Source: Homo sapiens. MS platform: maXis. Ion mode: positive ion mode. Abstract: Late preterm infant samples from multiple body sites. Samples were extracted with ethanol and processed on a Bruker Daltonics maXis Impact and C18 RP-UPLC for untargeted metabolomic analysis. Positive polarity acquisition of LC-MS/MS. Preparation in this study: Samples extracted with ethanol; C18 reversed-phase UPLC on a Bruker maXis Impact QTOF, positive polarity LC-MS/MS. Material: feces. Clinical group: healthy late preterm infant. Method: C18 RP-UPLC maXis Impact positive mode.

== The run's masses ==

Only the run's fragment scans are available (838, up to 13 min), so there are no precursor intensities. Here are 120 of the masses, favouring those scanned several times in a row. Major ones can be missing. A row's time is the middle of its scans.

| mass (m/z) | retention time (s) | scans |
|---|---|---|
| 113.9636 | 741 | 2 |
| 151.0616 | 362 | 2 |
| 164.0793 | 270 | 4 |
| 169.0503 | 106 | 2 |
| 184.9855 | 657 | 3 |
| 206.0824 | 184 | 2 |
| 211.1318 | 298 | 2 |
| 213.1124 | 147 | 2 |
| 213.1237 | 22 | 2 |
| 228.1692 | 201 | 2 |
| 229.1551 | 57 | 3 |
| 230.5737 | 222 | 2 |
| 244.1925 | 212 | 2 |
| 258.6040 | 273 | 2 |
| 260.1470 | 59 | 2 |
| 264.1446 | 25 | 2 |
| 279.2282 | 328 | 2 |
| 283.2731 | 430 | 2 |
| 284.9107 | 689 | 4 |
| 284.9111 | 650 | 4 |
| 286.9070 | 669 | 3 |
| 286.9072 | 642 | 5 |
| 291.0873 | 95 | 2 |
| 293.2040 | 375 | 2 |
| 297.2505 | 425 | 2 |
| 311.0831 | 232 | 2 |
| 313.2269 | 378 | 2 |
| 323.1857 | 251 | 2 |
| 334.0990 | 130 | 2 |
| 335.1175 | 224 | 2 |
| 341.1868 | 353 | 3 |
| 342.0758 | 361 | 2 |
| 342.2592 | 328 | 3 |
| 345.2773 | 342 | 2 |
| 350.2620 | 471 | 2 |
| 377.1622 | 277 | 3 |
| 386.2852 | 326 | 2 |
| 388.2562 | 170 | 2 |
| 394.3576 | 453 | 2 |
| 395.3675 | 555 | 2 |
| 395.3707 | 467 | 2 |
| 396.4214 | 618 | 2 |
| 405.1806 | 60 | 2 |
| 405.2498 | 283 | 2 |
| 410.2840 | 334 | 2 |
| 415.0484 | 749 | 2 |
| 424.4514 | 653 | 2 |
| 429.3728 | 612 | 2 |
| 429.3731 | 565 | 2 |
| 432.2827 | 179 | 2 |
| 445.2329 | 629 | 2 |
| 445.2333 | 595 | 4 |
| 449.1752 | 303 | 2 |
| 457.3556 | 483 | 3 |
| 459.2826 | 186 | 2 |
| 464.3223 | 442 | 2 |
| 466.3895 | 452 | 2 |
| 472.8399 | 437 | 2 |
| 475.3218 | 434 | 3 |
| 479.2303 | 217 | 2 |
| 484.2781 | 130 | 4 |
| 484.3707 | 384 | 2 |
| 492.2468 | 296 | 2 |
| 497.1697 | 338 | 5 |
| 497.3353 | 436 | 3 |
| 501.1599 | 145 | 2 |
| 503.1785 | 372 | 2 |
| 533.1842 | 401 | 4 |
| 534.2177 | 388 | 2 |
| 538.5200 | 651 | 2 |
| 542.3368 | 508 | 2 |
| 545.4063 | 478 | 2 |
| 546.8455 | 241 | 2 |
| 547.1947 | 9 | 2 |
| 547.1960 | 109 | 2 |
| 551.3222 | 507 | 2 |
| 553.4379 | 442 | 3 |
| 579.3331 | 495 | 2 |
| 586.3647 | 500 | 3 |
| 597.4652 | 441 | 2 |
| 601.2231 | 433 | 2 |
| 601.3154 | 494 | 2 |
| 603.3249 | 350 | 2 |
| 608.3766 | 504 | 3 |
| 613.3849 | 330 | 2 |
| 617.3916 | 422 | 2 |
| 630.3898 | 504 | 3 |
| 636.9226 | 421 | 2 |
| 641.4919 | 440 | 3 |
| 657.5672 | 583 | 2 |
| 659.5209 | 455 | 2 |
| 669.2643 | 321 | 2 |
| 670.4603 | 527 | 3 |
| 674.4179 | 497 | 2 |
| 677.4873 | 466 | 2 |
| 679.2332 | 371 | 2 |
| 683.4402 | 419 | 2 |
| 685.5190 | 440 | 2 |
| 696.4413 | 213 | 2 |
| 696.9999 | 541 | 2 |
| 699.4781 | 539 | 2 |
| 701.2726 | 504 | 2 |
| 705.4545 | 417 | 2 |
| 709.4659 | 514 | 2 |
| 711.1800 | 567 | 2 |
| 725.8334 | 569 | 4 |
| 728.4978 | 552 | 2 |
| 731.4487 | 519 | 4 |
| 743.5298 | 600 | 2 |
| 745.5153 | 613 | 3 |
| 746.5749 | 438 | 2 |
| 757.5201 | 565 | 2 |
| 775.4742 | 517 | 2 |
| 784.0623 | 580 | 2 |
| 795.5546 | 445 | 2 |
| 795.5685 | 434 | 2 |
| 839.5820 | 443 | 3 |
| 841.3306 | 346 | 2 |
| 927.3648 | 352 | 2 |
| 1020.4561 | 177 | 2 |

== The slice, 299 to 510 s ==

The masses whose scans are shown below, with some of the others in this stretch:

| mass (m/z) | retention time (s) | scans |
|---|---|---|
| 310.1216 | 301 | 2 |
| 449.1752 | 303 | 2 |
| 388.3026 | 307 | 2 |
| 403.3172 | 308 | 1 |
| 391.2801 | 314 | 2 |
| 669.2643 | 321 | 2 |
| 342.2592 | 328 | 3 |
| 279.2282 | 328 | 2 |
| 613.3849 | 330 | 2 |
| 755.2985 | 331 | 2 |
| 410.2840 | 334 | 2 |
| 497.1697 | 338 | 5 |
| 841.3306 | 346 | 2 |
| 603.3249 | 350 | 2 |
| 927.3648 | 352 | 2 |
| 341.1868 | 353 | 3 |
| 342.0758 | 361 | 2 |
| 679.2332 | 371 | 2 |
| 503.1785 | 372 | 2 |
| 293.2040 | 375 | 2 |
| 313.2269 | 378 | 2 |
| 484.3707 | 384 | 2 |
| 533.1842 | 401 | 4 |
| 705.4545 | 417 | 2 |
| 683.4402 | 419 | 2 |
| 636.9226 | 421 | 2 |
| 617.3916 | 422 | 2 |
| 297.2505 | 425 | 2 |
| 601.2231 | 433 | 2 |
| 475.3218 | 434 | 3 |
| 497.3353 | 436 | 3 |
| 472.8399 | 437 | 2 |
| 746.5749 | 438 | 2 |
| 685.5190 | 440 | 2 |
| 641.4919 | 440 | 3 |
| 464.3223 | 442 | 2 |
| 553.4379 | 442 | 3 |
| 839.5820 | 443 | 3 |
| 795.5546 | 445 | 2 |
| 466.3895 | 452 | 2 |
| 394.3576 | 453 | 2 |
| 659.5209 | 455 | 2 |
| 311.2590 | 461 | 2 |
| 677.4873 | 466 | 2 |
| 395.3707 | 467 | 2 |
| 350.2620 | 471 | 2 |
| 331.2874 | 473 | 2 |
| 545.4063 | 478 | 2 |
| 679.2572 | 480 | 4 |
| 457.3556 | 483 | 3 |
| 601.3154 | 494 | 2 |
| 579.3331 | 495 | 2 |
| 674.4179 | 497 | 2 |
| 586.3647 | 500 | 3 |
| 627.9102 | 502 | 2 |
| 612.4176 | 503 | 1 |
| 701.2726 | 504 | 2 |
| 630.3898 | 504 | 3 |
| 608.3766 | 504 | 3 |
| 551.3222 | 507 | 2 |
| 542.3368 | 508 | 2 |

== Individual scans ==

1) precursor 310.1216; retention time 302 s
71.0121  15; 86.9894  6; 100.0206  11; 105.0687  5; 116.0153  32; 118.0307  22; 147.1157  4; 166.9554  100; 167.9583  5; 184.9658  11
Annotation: Ion formula probably C12H25NO4PS+. Estimated probability 0.67.
Peak formulas, by exact mass: 86.9894 = C3H3OS+; 100.0206 = C4H6NS+; 105.0687 = C8H9+; 116.0153 = C4H6NOS+; 118.0307 = C7H4NO+; 147.1157 = C11H15+; 166.9554 = C3H4O4PS+
Candidates for C12H24NO4PS [M+H]+, with the chance of each: CCCCOP(=O)(OCCCC)SC=CC(=O)NC (in silico) 0.13; something else 0.87

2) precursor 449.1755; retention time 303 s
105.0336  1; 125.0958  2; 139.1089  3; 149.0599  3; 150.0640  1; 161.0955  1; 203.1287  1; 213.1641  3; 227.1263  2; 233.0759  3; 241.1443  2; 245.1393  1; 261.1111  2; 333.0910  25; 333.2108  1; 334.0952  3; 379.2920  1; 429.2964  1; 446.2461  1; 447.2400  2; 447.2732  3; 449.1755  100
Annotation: Ion formula probably C21H30NaO9+.

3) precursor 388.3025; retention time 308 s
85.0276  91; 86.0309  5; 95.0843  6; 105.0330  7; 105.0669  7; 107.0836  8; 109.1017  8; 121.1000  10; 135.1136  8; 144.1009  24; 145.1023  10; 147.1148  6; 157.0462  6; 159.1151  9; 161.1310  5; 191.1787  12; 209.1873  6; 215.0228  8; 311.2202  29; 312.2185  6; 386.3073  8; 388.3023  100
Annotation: By mass alone: 109.1017 C8H13+.

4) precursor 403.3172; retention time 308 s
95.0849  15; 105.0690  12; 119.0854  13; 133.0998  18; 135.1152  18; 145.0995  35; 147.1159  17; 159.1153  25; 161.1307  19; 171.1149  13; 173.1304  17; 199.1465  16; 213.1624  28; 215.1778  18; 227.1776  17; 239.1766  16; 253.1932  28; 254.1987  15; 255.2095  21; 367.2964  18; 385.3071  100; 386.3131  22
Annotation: Ion formula probably C26H43O3+. A better scan would help confirm this.

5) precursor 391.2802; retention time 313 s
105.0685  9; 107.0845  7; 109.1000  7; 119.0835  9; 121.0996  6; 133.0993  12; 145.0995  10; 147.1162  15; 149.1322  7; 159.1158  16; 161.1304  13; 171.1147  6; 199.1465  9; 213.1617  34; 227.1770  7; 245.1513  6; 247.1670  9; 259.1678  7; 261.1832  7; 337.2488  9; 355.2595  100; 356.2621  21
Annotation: Tentative formulas, best first: C19H39N2O6+, score 0.16. Neutral losses: 2 H2O to 355.2595.

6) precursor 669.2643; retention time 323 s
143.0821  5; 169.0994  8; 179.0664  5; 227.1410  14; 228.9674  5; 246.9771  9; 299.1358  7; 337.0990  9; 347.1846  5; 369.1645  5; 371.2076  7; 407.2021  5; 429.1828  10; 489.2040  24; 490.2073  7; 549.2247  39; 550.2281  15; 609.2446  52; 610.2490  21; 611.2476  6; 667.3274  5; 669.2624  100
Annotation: Neutral losses: C2H4O2 to 609.2446, C6H12O6 to 489.2040.

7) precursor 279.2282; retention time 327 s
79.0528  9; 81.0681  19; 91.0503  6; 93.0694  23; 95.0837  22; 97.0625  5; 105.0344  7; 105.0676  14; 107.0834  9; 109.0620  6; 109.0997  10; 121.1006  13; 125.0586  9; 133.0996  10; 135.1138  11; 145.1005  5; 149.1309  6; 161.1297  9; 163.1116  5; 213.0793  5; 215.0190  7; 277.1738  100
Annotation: Ion formula probably C16H32NaO2+. May be an in-source fragment. Estimated probability 0.56.
Peak formulas, by exact mass: 93.0694 = C7H9+; 97.0625 = C4H10NaO+; 109.0620 = C5H10NaO+

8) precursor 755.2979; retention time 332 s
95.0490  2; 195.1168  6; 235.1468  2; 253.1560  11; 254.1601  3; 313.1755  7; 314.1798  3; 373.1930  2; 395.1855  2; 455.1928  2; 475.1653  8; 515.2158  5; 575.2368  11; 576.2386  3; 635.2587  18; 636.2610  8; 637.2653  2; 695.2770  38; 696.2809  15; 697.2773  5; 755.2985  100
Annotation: Neutral losses: C2H4O2 to 695.2770, C6H12O6 to 575.2368.

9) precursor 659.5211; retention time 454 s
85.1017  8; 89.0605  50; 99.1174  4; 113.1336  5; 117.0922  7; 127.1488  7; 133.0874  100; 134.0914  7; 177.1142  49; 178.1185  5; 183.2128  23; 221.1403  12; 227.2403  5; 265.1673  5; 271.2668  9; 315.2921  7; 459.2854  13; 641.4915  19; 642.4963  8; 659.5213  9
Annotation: Ion formula probably C33H72NO11+. What was isolated is the M+1 isotope of that ion. Estimated probability 0.56.

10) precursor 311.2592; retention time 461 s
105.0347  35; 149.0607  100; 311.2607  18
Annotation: Ion formula probably C19H35O3+. This ion alone may not settle the call.

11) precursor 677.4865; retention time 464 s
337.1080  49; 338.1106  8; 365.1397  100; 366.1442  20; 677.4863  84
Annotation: Ion formula probably C34H70NaO11+. This ion alone may not settle the call.

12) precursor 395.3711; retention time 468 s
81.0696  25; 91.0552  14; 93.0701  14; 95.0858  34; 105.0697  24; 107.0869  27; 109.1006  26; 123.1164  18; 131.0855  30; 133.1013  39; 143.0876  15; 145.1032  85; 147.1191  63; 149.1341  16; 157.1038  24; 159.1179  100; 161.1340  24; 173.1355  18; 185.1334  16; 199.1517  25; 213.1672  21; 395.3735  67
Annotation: Tentative formulas, best first: C26H51S+, score 0.08. By mass alone: 159.1179 C12H15+, 149.1341 C11H17+, 107.0869 C8H11+, 91.0552 C7H7+.

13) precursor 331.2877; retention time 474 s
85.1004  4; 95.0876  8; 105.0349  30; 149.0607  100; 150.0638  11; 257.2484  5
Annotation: Ion formula probably C19H39O4+. A better scan would help confirm this.

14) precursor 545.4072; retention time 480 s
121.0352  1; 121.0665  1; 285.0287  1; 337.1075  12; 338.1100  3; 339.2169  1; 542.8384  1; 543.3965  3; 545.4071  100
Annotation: Ion formula probably C28H58NaO8+. This ion alone may not settle the call.

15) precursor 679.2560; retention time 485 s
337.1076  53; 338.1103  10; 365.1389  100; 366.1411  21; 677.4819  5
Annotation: Tentative formulas, best first: C40H39O10+, score 0.12.

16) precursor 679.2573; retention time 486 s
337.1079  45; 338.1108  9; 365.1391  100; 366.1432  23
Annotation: Tentative formulas, best first: C31H44NaO15+, score 0.10.

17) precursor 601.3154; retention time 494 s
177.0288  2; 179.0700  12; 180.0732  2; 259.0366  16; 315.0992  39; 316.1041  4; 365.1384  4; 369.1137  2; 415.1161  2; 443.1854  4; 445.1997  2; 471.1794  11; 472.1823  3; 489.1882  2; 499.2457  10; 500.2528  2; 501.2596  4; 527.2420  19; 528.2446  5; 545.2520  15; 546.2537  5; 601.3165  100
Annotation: Likely formula C28H51O10P ([M+Na]+, ion C28H51NaO10P+). A better scan would help confirm this. Estimated probability 0.78.
Peak formulas, by exact mass: 177.0288 = C4H11NaO4P+; 365.1384 = C15H26O8P+; 415.1161 = C16H25NaO9P+; 443.1854 = C19H33NaO8P+; 471.1794 = C20H33NaO9P+; 489.1882 = C20H35NaO10P+; 527.2420 = C24H41NaO9P+ (C4H10O lost); 545.2520 = C24H43NaO10P+ (C4H8 lost); 601.3165 = C28H51NaO10P+ precursor

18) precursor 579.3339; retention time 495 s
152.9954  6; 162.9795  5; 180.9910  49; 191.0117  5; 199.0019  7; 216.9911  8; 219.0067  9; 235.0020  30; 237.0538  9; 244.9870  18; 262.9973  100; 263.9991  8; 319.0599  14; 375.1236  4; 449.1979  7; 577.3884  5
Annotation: Elutes with scan 17, and the two masses fit one molecule, C28H51O10P, as [M+Na]+ there and [M+H]+ here. The ion is then C28H52O10P+.

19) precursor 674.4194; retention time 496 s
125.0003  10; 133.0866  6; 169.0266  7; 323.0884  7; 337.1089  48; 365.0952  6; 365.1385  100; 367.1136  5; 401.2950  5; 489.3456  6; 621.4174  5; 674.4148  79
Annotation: Tentative formulas, best first: C38H61NO7P+, score 0.12.

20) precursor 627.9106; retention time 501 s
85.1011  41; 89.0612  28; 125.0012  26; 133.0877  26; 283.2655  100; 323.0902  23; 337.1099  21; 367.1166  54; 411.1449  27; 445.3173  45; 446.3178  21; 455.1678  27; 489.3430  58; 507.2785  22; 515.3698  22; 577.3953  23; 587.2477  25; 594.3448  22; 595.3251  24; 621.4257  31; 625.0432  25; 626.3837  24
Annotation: By mass alone: 89.0612 C4H9O2+, 85.1011 C6H13+.

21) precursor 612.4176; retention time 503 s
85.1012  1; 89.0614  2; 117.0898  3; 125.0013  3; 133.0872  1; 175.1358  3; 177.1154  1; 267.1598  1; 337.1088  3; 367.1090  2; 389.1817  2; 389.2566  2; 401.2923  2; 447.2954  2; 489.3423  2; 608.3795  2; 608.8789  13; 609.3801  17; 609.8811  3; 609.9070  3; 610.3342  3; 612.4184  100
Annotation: By mass alone: 89.0614 C4H9O2+, 85.1012 C6H13+.

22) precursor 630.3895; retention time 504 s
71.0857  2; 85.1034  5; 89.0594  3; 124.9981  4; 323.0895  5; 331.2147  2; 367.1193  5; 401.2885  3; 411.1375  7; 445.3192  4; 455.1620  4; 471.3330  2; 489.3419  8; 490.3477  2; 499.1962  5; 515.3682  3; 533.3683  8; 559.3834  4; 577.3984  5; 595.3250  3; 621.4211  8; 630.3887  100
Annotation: By mass alone: 89.0594 C4H9O2+, 71.0857 C5H11+.

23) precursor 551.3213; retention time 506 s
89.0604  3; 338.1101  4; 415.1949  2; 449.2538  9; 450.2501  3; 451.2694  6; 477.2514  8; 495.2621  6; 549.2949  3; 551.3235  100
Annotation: Likely formula C28H48O9 ([M+Na]+, ion C28H48NaO9+). This ion alone may not settle the call. Estimated probability 0.72.
Peak formulas, by exact mass: 89.0604 = C4H9O2+; 477.2514 = C24H38NaO8+ (C4H10O lost); 495.2621 = C24H40NaO9+ (C4H8 lost); 551.3235 = C28H48NaO9+ precursor

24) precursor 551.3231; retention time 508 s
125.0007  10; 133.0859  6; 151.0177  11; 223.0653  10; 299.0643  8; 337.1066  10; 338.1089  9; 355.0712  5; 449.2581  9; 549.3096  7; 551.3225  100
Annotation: Ion formula probably C28H48NaO9+. This ion alone may not settle the call.

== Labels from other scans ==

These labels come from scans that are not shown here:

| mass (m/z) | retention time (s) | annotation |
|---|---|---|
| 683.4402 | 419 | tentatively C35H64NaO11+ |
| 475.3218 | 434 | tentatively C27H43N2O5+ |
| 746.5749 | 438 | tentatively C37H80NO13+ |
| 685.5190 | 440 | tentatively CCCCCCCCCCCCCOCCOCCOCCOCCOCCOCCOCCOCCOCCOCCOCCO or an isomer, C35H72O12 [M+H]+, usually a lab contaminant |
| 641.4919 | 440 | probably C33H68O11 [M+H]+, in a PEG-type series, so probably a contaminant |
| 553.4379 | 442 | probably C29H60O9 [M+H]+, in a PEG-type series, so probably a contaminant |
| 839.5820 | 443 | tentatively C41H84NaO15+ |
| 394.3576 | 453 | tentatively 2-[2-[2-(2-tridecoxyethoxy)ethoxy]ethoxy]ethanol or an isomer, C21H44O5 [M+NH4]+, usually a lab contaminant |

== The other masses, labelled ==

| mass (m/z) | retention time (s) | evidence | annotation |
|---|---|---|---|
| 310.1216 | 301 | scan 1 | tentatively C12H25NO4PS+ |
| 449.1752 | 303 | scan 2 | tentatively C21H30NaO9+ |
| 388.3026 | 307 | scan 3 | unknown |
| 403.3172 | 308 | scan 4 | tentatively C26H43O3+ |
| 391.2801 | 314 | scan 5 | unknown |
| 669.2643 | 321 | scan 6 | unknown |
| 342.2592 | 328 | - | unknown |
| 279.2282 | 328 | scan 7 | tentatively C16H32NaO2+ |
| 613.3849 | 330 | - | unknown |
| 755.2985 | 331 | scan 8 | unknown |
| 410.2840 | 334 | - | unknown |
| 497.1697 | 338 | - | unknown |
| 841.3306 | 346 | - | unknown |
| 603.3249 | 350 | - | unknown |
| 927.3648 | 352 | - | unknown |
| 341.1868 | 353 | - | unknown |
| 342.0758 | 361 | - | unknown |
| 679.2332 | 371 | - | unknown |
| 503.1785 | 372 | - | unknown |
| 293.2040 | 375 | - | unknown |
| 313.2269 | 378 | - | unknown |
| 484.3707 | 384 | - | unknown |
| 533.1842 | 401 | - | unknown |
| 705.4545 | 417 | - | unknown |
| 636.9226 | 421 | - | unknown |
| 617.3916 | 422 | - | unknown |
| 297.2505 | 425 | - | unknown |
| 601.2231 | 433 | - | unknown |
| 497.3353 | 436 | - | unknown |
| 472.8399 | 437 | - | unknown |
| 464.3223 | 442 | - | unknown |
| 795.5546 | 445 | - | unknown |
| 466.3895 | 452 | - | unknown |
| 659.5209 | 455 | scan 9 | perhaps an isotope peak of C33H72NO11+ |
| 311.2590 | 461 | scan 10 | tentatively C19H35O3+ |
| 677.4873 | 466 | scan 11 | tentatively C34H70NaO11+ |
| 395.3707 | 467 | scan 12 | unknown |
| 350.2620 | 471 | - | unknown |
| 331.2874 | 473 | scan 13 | tentatively C19H39O4+ |
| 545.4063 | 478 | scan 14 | tentatively C28H58NaO8+ |
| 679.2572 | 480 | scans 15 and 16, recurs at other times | unknown (perhaps background, or a peak's tail) |
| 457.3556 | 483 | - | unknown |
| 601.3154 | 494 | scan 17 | probably C28H51O10P [M+Na]+ |
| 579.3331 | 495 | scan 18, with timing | probably [M+H]+ of the molecule that gives 601.3154 (C28H51O10P) |
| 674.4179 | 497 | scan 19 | unknown |
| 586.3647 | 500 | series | likely a PEG-type polymer or detergent, in a series with steps of C2H4O |
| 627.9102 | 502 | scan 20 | unknown |
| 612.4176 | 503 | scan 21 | unknown |
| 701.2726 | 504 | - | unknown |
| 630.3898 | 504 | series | likely a PEG-type polymer or detergent, in a series with steps of C2H4O |
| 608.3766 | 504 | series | likely a PEG-type polymer or detergent, in a series with steps of C2H4O |
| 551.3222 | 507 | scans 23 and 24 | probably C28H48O9 [M+Na]+ |
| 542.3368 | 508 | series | likely a PEG-type polymer or detergent, in a series with steps of C2H4O |

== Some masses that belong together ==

- At 494 s, 2 masses probably come from one molecule, C28H51O10P: 601.3154 [M+Na]+ and 579.3331 [M+H]+.